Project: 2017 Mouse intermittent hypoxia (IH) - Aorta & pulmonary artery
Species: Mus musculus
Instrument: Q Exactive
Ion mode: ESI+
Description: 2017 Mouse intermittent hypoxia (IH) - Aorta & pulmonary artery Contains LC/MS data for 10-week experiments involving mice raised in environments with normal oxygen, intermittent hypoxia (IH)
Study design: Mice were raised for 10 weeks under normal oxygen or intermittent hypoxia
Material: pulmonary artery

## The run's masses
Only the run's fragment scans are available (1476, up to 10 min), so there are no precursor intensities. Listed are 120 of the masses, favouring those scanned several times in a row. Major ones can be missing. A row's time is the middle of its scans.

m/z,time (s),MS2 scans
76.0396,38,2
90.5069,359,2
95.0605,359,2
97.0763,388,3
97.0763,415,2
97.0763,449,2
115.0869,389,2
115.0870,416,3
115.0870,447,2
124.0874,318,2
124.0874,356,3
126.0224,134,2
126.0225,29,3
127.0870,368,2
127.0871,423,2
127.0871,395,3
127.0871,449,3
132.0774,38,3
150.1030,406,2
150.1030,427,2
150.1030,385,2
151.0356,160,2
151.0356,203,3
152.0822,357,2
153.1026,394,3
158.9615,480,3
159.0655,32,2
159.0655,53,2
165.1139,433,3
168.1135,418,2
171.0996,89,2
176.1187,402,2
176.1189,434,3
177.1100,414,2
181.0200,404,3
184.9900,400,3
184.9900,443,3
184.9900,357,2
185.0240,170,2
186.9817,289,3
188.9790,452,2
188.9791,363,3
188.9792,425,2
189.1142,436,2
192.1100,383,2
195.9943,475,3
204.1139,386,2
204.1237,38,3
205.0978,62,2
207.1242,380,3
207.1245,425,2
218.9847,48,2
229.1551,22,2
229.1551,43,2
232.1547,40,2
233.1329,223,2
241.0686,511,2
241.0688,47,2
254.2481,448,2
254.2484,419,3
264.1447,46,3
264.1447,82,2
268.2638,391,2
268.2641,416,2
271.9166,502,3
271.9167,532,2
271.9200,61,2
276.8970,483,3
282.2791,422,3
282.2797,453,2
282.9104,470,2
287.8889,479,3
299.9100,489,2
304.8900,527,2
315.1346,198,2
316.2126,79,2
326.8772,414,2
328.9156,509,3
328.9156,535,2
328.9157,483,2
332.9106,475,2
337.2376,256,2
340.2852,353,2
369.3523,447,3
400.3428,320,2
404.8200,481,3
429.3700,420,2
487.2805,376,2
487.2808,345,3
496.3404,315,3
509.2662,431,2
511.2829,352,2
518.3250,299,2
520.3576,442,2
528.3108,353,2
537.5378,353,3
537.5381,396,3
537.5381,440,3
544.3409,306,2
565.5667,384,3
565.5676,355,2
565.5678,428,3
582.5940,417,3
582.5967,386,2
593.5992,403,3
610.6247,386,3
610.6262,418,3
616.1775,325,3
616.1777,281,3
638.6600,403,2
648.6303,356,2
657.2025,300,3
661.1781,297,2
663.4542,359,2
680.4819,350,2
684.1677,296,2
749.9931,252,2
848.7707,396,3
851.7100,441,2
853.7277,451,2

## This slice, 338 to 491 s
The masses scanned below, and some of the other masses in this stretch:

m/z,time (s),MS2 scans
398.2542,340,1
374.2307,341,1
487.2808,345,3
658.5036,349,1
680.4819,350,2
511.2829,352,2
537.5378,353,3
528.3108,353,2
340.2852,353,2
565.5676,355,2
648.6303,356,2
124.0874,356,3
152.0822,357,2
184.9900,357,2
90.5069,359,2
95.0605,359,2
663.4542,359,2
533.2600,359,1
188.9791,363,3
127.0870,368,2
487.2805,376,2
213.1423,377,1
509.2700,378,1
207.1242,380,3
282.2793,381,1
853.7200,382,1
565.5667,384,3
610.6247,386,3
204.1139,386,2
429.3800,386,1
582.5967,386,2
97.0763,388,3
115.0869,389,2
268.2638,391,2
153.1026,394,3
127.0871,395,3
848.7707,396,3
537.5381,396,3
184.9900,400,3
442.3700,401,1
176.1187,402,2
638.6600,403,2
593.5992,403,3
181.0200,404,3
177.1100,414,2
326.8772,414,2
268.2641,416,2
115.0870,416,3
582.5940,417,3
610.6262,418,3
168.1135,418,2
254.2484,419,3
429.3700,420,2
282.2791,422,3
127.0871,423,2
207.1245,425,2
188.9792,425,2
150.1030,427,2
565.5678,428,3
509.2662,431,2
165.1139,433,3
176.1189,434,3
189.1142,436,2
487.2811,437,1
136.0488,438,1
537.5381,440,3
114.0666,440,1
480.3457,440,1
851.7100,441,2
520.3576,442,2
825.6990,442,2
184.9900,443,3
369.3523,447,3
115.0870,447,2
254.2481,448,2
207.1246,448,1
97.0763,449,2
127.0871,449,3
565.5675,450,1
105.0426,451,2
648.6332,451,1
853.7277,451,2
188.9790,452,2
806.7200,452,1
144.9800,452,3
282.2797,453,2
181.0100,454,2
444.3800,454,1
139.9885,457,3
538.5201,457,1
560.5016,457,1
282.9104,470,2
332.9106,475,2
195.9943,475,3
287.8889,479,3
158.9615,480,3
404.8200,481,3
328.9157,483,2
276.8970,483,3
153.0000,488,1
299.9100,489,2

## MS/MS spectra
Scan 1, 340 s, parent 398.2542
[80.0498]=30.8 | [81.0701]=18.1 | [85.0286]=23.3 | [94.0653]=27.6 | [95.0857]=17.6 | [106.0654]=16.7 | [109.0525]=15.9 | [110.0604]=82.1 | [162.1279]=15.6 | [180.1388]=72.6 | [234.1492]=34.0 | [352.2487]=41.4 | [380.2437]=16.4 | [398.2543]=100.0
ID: Composition C21H36NO6+; not identified further. Estimated probability 0.97.
Peak formulas, by exact mass: 80.0498: C5H6N+; 81.0701: C6H9+; 85.0286: C4H5O2+; 94.0653: C6H8N+; 95.0857: C7H11+; 106.0654: C7H8N+; 109.0525: C6H7NO+•; 110.0604: C6H8NO+; 162.1279: C11H16N+; 180.1388: C11H18NO+; 234.1492: C14H20NO2+; 352.2487: C20H34NO4+; 380.2437: C21H34NO5+; 398.2543: precursor

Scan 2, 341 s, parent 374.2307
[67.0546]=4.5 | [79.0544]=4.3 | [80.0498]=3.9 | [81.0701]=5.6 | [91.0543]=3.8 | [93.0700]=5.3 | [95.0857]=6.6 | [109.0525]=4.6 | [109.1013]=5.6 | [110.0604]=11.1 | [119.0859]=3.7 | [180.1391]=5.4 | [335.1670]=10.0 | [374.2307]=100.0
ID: Composition C20H33NNaO4+; not identified further. This ion alone may not settle the call. Estimated probability 0.96.
Peak formulas, by exact mass: 67.0546: C5H7+; 79.0544: C6H7+; 80.0498: C5H6N+; 81.0701: C6H9+; 91.0543: C7H7+; 93.0700: C7H9+; 95.0857: C7H11+; 109.0525: C6H7NO+•; 109.1013: C8H13+; 110.0604: C6H8NO+; 119.0859: C9H11+; 180.1391: C11H18NO+; 374.2307: precursor

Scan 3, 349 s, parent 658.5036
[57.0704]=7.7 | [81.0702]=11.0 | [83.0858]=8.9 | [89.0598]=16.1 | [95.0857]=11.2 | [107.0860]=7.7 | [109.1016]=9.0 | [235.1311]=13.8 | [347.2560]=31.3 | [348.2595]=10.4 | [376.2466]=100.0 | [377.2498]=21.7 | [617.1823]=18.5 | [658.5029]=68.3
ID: Low-mass fragments fit 109.1016 C8H13+, 107.0860 C8H11+, 95.0857 C7H11+, 89.0598 C4H9O2+, 83.0858 C6H11+, 81.0702 C6H9+, 57.0704 C4H9+. Possible markers: 89.0598 (polyethylene glycol unit). No formula scored well. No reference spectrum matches.

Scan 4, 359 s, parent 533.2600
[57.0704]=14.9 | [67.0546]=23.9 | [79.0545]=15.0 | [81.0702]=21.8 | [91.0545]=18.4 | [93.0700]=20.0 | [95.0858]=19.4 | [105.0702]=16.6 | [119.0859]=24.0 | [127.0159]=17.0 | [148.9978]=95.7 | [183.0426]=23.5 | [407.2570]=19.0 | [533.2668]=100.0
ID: Low-mass fragments fit 119.0859 C9H11+, 105.0702 C8H9+, 95.0858 C7H11+, 93.0700 C7H9+, 91.0545 C7H7+, 81.0702 C6H9+, 79.0545 C6H7+, 67.0546 C5H7+, 57.0704 C4H9+. Possible markers: 91.0545 (benzyl or tropylium). No formula scored well. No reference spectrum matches.

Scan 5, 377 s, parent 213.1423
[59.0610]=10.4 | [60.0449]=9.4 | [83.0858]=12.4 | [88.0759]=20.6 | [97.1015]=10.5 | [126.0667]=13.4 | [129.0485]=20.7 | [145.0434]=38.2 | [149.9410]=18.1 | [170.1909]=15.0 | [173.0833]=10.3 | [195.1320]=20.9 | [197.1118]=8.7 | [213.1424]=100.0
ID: Precursor loses H2O to 195.1320. Low-mass fragments fit 97.1015 C7H13+, 83.0858 C6H11+, 59.0610 C2H7N2+. No formula scored well. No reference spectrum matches.

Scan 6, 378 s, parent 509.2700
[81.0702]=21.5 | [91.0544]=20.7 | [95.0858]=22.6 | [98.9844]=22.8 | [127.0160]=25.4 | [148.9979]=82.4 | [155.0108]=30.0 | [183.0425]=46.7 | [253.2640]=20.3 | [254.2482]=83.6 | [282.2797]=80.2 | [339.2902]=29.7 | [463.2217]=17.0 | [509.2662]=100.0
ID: Low-mass fragments fit 95.0858 C7H11+, 91.0544 C7H7+, 81.0702 C6H9+. Possible markers: 91.0544 (benzyl or tropylium). No formula scored well. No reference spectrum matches.

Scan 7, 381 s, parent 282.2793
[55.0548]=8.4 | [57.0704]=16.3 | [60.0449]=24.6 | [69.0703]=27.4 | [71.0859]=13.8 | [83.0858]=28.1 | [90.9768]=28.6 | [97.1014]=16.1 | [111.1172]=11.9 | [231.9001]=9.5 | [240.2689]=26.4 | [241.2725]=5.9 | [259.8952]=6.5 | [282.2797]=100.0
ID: Composition C18H36NO+; not identified further. Possibly formed in the source. Estimated probability 1.00.
Peak formulas, by exact mass: 55.0548: C4H7+; 57.0704: C4H9+; 60.0449: C2H6NO+; 69.0703: C5H9+; 71.0859: C5H11+; 83.0858: C6H11+; 97.1014: C7H13+; 111.1172: C8H15+; 240.2689: C16H34N+; 282.2797: precursor

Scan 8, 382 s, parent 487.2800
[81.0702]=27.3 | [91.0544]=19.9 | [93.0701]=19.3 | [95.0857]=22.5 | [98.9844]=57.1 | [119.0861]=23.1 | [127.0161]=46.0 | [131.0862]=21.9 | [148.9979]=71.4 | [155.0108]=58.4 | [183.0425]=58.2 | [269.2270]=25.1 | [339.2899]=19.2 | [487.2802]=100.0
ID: Likely formula C25H43O7P ([M+H]+, ion C25H44O7P+). Estimated probability 0.96. Likely class: Glycerophospholipids.
Chance of each structure for C25H43O7P [M+H]+: CCCCCC=CCC=CCC=CCC=CCCCC(=O)OCC(O)COP(=O)(O)OCC (in silico) 0.17; CCCCCC=CCC=CCC=CCC=CCCCC(=O)OC(CO)COP(=O)(O)OCC (in silico) 0.04; none of these 0.79
Peak formulas, by exact mass: 81.0702: C6H9+; 91.0544: C7H7+; 93.0701: C7H9+; 95.0857: C7H11+; 98.9844: H4O4P+; 119.0861: C9H11+; 127.0161: C2H8O4P+; 131.0862: C10H11+; 155.0108: C3H8O5P+; 183.0425: C5H12O5P+; 269.2270: C20H29+; 339.2899: C21H39O3+; 487.2802: precursor

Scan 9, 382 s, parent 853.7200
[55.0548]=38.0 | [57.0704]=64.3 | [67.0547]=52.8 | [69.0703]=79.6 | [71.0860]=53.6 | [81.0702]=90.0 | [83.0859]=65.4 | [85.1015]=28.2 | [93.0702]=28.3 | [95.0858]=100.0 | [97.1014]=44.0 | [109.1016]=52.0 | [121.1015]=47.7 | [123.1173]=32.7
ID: Ion formula probably C53H96NaO6+. What was isolated is the M+2 isotope of that ion. Estimated probability 0.50.

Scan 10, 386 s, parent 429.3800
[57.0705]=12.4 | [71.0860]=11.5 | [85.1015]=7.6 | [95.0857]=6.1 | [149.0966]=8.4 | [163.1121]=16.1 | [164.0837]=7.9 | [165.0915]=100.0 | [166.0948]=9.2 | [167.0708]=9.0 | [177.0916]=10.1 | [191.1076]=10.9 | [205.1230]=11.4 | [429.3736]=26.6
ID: Low-mass fragments fit 167.0708 C9H11O3+, 165.0915 C10H13O2+, 163.1121 C11H15O+, 149.0966 C10H13O+, 95.0857 C7H11+, 85.1015 C6H13+, 71.0860 C5H11+, 57.0705 C4H9+. Tentative formulas, best first: C23H49N4O3+, score 0.19. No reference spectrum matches.

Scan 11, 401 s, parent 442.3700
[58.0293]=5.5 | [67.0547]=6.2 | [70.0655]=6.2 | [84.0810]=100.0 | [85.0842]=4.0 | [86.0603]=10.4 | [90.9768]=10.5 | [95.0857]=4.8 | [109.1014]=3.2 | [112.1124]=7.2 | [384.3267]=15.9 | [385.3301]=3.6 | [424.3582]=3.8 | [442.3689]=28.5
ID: Likely formula C29H47NO2 ([M+H]+, ion C29H48NO2+). Estimated probability 0.81.
Chance of each structure for C29H47NO2 [M+H]+: COC1CCC2(C)C(CCC3C4CCC5(CC(C)=C4CC32)OC2CC(C)CNC2C5C)C1 0.15; CC(CC1CCCCN(C)C1=O)C1CCC2C3CC=C4CC(O)CCC4(C)C3CCC12C 0.10; CCN1CCCC(CC(C)C2CCC3C4CC=C5CC(O)CCC5(C)C4CCC23C)C1=O 0.06; CC1=C2CC3C(CCC4CC(C)CCC43C)C2CCC2(C1)OC1CC(C)CN(O)C1C2C 0.04; CC(=O)OC1CCC2(C)C(=CCC3C2CCC2(C)C(C(C)C4CCC(C)CN4)CCC32)C1 (in silico) 0.03; none of these 0.62
Peak formulas, by exact mass: 58.0293: C2H4NO+; 67.0547: C5H7+; 70.0655: C4H8N+; 84.0810: C5H10N+; 86.0603: C4H8NO+; 95.0857: C7H11+; 112.1124: C7H14N+; 384.3267: C26H42NO+; 442.3689: precursor

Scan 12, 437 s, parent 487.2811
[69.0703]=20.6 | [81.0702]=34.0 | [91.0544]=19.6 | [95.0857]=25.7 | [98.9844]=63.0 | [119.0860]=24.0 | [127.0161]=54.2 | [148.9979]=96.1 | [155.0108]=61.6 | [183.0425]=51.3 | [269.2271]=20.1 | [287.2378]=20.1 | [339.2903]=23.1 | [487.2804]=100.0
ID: Likely formula C25H43O7P ([M+H]+, ion C25H44O7P+). Estimated probability 0.97. Likely class: Glycerophospholipids.
Chance of each structure for C25H43O7P [M+H]+: CCCCCC=CCC=CCC=CCC=CCCCC(=O)OCC(O)COP(=O)(O)OCC (in silico) 0.17; CCCCCC=CCC=CCC=CCC=CCCCC(=O)OC(CO)COP(=O)(O)OCC (in silico) 0.04; none of these 0.79
Peak formulas, by exact mass: 69.0703: C5H9+; 81.0702: C6H9+; 91.0544: C7H7+; 95.0857: C7H11+; 98.9844: H4O4P+; 119.0860: C9H11+; 127.0161: C2H8O4P+; 155.0108: C3H8O5P+; 183.0425: C5H12O5P+; 269.2271: C20H29+; 287.2378: C20H31O+; 339.2903: C21H39O3+; 487.2804: precursor

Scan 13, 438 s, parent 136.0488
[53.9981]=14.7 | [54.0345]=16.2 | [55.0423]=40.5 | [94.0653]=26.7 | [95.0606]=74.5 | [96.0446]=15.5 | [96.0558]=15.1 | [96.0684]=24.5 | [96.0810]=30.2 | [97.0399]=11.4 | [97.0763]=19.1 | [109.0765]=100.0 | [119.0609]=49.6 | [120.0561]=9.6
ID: Low-mass fragments fit 97.0399 C4H5N2O+, 96.0558 C4H6N3+, 54.0345 C3H4N+. No formula scored well. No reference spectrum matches.

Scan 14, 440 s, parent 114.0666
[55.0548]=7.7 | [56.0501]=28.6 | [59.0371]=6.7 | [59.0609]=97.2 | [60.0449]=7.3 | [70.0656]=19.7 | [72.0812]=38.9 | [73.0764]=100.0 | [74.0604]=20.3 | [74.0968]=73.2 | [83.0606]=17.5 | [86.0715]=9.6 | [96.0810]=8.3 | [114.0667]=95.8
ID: Ion formula probably C4H8N3O+.

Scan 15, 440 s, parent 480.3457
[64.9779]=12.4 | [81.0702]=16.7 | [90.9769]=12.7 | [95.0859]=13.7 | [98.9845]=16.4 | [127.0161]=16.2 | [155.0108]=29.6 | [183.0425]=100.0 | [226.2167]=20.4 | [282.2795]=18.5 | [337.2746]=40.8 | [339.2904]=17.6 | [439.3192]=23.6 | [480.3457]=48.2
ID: Ion formula probably C29H47NNaO3+. This ion alone may not settle the call. Estimated probability 0.89.
Peak formulas, by exact mass: 81.0702: C6H9+; 95.0859: C7H11+; 127.0161: C7H4NaO+; 183.0425: C10H8NaO2+; 226.2167: C14H28NO+; 282.2795: C18H36NO+; 337.2746: C21H37O3+; 339.2904: C21H39O3+; 439.3192: C27H44NaO3+; 480.3457: precursor

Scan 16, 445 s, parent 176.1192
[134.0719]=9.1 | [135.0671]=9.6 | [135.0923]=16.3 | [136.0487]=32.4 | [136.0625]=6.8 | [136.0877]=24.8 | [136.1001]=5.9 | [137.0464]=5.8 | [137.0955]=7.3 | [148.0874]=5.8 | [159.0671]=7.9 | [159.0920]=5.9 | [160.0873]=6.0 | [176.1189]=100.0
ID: Ion formula probably C10H14N3+. A better scan would help confirm this. Estimated probability 0.81.
Peak formulas, by exact mass: 134.0719: C7H8N3+; 135.0923: C8H11N2+; 136.0877: C7H10N3+; 136.1001: C8H12N2+•; 137.0955: C7H11N3+•; 148.0874: C8H10N3+; 159.0920: C10H11N2+; 160.0873: C9H10N3+; 176.1189: precursor

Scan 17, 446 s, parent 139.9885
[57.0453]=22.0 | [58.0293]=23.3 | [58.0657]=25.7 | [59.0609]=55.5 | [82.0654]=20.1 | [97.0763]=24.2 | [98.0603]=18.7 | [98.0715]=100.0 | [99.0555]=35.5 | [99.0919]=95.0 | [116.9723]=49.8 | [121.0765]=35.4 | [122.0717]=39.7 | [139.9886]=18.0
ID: No formula scored well. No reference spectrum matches.

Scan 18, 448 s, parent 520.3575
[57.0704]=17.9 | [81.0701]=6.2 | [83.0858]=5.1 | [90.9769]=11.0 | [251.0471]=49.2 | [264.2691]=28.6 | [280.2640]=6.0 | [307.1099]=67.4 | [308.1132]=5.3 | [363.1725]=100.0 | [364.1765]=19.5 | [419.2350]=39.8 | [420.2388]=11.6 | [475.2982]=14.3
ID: Ion formula probably C30H51NO4P+. Estimated probability 0.63.
Peak formulas, by exact mass: 57.0704: C4H9+; 81.0701: C6H9+; 83.0858: C6H11+; 251.0471: C12H12O4P+; 264.2691: C18H34N+; 280.2640: C18H34NO+; 307.1099: C16H20O4P+; 363.1725: C20H28O4P+; 419.2350: C24H36O4P+; 475.2982: C28H44O4P+

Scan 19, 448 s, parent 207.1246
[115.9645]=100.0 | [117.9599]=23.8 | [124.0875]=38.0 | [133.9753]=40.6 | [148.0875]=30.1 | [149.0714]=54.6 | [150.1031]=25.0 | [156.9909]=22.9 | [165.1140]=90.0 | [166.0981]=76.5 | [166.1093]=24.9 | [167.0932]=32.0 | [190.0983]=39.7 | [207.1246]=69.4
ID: Composition C10H15N4O+; not identified further. This ion alone may not settle the call. Estimated probability 0.95.
Peak formulas, by exact mass: 124.0875: C6H10N3+; 148.0875: C8H10N3+; 149.0714: C8H9N2O+; 150.1031: C8H12N3+; 165.1140: C8H13N4+; 166.0981: C8H12N3O+; 167.0932: C7H11N4O+; 190.0983: C10H12N3O+; 207.1246: precursor

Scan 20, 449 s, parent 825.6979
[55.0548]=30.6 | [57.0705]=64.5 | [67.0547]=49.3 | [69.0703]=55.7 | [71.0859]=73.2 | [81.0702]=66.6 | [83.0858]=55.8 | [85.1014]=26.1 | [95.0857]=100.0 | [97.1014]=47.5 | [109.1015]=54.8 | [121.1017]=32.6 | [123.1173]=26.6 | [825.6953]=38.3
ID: Ion formula probably C51H94NaO6+. Estimated probability 0.74.
Peak formulas, by exact mass: 55.0548: C4H7+; 57.0705: C4H9+; 67.0547: C5H7+; 69.0703: C5H9+; 71.0859: C5H11+; 81.0702: C6H9+; 83.0858: C6H11+; 85.1014: C6H13+; 95.0857: C7H11+; 97.1014: C7H13+; 109.1015: C8H13+; 121.1017: C9H13+; 123.1173: C9H15+; 825.6953: precursor

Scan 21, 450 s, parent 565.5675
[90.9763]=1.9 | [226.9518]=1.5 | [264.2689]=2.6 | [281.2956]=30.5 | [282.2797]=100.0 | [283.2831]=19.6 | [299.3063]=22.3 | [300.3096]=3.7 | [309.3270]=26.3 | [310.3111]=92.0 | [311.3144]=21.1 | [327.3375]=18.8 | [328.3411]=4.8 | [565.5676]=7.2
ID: Likely N-[2-(hexadecanoylamino)ethyl]octadecanamide, CCCCCCCCCCCCCCCCCC(=O)NCCNC(=O)CCCCCCCCCCCCCCC or a close isomer (C36H72N2O2, [M+H]+). Estimated probability 0.73. Likely class: Fatty Acyls.
Peak formulas, by exact mass: 281.2956: C18H37N2+; 282.2797: C18H36NO+; 299.3063: C18H39N2O+; 309.3270: C20H41N2+; 310.3111: C20H40NO+; 327.3375: C20H43N2O+; 565.5676: precursor

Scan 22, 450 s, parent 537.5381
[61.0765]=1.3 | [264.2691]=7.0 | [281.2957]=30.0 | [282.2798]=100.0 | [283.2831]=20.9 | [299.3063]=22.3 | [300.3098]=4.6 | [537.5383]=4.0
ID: [M+H]+ of C34H68N2O2; a weak lead is N-[2-(hexadecanoylamino)ethyl]hexadecanamide, CCCCCCCCCCCCCCCC(=O)NCCNC(=O)CCCCCCCCCCCCCCC or something close to it. Estimated probability 0.68. Likely class: Fatty Acyls.
Peak formulas, by exact mass: 264.2691: C18H34N+; 281.2957: C18H37N2+; 282.2798: C18H36NO+; 299.3063: C18H39N2O+; 537.5383: precursor

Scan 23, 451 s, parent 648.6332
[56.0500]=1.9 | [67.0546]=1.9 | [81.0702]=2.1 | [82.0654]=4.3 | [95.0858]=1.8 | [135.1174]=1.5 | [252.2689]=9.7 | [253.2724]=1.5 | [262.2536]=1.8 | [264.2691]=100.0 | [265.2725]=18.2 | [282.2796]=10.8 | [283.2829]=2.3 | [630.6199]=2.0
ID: Tentatively the lipid Cer 42:2;O2 (C42H81NO3, [M+H]+). Estimated probability 0.61.
Peak formulas, by exact mass: 82.0654: C5H8N+; 252.2689: C17H34N+; 264.2691: C18H34N+; 282.2796: C18H36NO+

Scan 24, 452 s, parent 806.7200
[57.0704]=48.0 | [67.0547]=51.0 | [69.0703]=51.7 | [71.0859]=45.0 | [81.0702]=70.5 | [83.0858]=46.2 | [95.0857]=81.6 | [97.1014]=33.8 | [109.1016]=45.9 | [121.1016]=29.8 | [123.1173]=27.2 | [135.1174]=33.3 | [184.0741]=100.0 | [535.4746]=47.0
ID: Low-mass fragments fit 135.1174 C10H15+, 123.1173 C9H15+, 121.1016 C9H13+, 109.1016 C8H13+, 97.1014 C7H13+, 95.0857 C7H11+, 83.0858 C6H11+, 81.0702 C6H9+, 71.0859 C5H11+, 69.0703 C5H9+, 67.0547 C5H7+, 57.0704 C4H9+. No formula scored well. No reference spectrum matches.

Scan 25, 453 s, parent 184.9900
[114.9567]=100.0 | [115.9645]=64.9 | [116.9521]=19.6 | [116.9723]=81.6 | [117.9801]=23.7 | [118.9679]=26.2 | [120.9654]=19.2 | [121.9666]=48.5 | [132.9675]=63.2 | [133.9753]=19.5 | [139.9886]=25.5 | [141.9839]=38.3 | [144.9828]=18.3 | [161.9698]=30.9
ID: Likely inorganic or metal-containing ion. Estimated probability 0.80.

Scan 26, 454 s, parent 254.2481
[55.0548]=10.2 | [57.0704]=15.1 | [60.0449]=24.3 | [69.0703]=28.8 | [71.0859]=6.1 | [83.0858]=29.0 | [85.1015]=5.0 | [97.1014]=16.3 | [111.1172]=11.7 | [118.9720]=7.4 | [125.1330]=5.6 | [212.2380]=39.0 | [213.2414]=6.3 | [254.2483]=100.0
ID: Likely formula C16H31NO ([M+H]+, ion C16H32NO+). Estimated probability 0.81.
Peak formulas, by exact mass: 55.0548: C4H7+; 57.0704: C4H9+; 60.0449: C2H6NO+; 69.0703: C5H9+; 71.0859: C5H11+; 83.0858: C6H11+; 85.1015: C6H13+; 97.1014: C7H13+; 111.1172: C8H15+; 125.1330: C9H17+; 212.2380: C14H30N+; 254.2483: precursor

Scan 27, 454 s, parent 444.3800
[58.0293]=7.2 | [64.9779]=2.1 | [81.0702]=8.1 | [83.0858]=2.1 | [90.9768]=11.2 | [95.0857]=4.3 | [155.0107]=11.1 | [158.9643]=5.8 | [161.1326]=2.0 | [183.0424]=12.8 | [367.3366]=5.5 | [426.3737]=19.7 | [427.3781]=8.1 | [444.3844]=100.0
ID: Low-mass fragments fit 161.1326 C12H17+, 95.0857 C7H11+, 83.0858 C6H11+, 81.0702 C6H9+, 58.0293 C2H4NO+. No formula scored well. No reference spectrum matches.

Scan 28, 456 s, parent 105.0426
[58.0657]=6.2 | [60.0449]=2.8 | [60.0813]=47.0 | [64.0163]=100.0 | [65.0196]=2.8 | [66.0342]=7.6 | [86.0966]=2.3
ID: Ion formula probably C4H6N2Na+. This ion alone may not settle the call. Estimated probability 0.85.
Peak formulas, by exact mass: 64.0163: C2H3NNa+; 66.0342: C4H4N+

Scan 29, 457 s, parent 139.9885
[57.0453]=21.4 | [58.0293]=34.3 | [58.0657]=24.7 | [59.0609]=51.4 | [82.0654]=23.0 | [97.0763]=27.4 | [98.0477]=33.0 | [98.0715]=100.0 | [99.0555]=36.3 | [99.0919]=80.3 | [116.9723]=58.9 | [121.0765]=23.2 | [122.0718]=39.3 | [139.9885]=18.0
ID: No formula scored well. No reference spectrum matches.

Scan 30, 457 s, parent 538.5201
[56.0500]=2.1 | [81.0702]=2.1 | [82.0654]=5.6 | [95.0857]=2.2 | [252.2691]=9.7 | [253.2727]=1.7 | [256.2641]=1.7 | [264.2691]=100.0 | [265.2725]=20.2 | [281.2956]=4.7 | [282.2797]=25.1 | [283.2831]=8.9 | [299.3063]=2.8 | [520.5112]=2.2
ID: [M+H]+ of Cer 18:1;O2/16:0, C34H67NO3 (rule-based lipid annotation).
Peak formulas, by exact mass: 82.0654: C5H8N+; 252.2691: C17H34N+; 264.2691: C18H34N+; 282.2797: C18H36NO+

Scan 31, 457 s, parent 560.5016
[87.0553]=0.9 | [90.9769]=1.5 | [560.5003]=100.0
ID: Elutes with scan 30, and the two masses fit one molecule, C34H67NO3, as [M+H]+ there and [M+Na]+ here. The ion is then C34H67NNaO3+.

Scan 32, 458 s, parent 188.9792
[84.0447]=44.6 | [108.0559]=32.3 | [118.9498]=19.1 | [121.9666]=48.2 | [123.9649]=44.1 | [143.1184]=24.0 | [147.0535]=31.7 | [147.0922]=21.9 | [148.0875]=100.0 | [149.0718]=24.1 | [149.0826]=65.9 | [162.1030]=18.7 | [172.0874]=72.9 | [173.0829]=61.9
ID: No formula scored well. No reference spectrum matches.

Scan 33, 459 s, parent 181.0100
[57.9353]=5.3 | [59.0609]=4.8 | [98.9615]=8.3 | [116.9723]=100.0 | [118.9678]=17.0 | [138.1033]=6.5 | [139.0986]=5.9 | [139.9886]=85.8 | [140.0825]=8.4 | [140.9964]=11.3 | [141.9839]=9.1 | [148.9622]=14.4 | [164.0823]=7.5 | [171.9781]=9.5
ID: No formula scored well. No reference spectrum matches.

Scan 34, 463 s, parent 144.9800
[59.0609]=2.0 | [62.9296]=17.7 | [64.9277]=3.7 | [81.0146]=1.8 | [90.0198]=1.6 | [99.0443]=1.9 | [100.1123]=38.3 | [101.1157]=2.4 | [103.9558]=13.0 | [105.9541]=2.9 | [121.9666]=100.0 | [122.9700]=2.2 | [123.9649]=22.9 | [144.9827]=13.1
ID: Likely inorganic or metal-containing ion. A better scan would help confirm this. Estimated probability 0.59.

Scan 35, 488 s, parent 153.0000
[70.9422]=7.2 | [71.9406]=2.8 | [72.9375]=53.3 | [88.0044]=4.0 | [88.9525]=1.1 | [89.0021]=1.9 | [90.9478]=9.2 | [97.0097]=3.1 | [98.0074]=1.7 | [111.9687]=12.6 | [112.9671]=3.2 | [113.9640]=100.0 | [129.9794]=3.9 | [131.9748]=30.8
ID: Likely inorganic or metal-containing ion. Estimated probability 0.80.

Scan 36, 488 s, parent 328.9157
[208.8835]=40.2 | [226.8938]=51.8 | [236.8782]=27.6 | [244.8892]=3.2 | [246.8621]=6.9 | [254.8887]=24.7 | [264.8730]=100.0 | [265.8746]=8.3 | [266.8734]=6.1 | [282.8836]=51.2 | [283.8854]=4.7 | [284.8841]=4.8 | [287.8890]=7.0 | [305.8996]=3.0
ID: Likely inorganic or metal-containing ion. Estimated probability 0.80.

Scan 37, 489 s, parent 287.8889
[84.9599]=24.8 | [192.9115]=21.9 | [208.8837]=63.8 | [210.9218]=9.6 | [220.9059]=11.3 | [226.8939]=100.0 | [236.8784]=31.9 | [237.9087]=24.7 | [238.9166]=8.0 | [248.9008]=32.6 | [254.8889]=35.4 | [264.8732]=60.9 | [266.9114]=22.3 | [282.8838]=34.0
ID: Likely inorganic or metal-containing ion. Estimated probability 0.80.

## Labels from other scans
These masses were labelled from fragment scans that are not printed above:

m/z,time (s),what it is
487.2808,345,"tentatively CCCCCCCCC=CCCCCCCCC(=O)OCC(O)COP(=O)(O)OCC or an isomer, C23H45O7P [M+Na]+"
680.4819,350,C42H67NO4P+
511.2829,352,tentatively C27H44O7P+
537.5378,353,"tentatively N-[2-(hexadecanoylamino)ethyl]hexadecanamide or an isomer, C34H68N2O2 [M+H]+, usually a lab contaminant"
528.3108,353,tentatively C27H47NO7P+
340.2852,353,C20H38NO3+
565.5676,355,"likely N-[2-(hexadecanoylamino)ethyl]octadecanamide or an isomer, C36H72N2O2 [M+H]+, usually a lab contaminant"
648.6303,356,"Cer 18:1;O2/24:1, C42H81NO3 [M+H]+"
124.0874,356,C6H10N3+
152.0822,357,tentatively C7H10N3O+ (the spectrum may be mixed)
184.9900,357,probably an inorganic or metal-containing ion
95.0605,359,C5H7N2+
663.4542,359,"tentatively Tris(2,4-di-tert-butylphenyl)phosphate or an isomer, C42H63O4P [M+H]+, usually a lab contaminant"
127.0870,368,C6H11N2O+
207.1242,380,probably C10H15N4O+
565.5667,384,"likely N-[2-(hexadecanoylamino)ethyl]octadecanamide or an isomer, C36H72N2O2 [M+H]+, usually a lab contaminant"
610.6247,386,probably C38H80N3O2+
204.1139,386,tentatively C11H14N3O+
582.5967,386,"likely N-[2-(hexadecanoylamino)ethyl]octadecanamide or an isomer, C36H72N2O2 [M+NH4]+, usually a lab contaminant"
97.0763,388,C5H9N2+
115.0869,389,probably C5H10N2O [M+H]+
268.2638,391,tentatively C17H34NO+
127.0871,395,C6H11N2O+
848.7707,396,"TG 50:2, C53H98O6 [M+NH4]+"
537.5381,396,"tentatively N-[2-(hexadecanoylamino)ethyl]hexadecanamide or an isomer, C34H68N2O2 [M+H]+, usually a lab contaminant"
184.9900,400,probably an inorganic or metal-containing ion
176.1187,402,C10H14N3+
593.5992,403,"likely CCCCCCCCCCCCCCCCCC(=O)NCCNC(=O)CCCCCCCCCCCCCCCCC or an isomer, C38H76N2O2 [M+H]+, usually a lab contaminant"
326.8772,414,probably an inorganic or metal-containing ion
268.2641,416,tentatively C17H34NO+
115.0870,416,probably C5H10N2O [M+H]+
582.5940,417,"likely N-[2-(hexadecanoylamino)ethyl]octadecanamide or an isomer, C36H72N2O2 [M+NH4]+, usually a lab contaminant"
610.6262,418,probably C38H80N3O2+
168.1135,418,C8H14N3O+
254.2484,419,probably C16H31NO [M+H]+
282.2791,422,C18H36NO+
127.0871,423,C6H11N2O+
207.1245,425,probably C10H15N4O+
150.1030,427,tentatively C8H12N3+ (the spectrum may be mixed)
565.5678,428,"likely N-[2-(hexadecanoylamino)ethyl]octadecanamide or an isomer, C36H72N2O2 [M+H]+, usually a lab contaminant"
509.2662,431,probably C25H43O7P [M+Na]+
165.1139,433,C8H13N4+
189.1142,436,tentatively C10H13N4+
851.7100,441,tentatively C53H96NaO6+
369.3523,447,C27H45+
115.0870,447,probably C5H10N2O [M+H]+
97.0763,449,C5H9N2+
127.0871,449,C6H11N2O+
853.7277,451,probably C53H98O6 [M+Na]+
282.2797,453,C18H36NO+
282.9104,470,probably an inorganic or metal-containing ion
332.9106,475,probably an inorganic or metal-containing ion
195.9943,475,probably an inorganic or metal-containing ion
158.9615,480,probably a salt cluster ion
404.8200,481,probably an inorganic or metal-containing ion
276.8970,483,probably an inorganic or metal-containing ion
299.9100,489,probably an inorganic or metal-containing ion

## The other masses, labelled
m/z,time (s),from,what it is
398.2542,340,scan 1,C21H36NO6+
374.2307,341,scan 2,probably C20H33NNaO4+
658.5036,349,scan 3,unknown
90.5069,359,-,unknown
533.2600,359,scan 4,unknown
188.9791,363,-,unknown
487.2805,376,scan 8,probably C25H43O7P [M+H]+
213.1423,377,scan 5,unknown
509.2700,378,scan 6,unknown
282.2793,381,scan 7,C18H36NO+
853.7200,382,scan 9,perhaps an isotope peak of C53H96NaO6+
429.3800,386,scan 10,unknown
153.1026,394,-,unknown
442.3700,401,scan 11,probably C29H47NO2 [M+H]+
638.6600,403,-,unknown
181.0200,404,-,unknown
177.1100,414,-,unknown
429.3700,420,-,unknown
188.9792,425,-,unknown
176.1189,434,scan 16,tentatively C10H14N3+
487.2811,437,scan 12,probably C25H43O7P [M+H]+
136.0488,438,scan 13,unknown
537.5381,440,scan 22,"tentatively N-[2-(hexadecanoylamino)ethyl]hexadecanamide or an isomer, C34H68N2O2 [M+H]+, usually a lab contaminant"
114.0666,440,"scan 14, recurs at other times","tentatively C4H8N3O+ (perhaps background, or a peak's tail)"
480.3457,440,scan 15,tentatively C29H47NNaO3+
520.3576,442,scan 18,tentatively C30H51NO4P+
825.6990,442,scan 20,tentatively C51H94NaO6+
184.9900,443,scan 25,probably an inorganic or metal-containing ion
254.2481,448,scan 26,probably C16H31NO [M+H]+
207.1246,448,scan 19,probably C10H15N4O+
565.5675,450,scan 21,"likely N-[2-(hexadecanoylamino)ethyl]octadecanamide or an isomer, C36H72N2O2 [M+H]+, usually a lab contaminant"
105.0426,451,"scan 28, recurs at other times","tentatively C4H6N2Na+ (perhaps background, or a peak's tail)"
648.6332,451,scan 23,"tentatively Cer 42:2;O2, C42H81NO3 [M+H]+"
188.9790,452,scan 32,unknown
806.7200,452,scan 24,unknown
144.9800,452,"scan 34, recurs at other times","probably an inorganic or metal-containing ion (perhaps background, or a peak's tail)"
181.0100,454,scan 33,unknown
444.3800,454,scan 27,unknown
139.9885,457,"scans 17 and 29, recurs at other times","unknown (perhaps background, or a peak's tail)"
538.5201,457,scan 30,"Cer 18:1;O2/16:0, C34H67NO3 [M+H]+"
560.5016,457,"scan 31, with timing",probably [M+Na]+ of the molecule that gives 538.5201 (Cer 18:1;O2/16:0)
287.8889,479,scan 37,probably an inorganic or metal-containing ion
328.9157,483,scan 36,probably an inorganic or metal-containing ion
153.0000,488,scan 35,probably an inorganic or metal-containing ion

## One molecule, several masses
- At 457 s, 2 masses probably come from one molecule, Cer 18:1;O2/16:0 (C34H67NO3): 538.5201 [M+H]+ and 560.5016 [M+Na]+.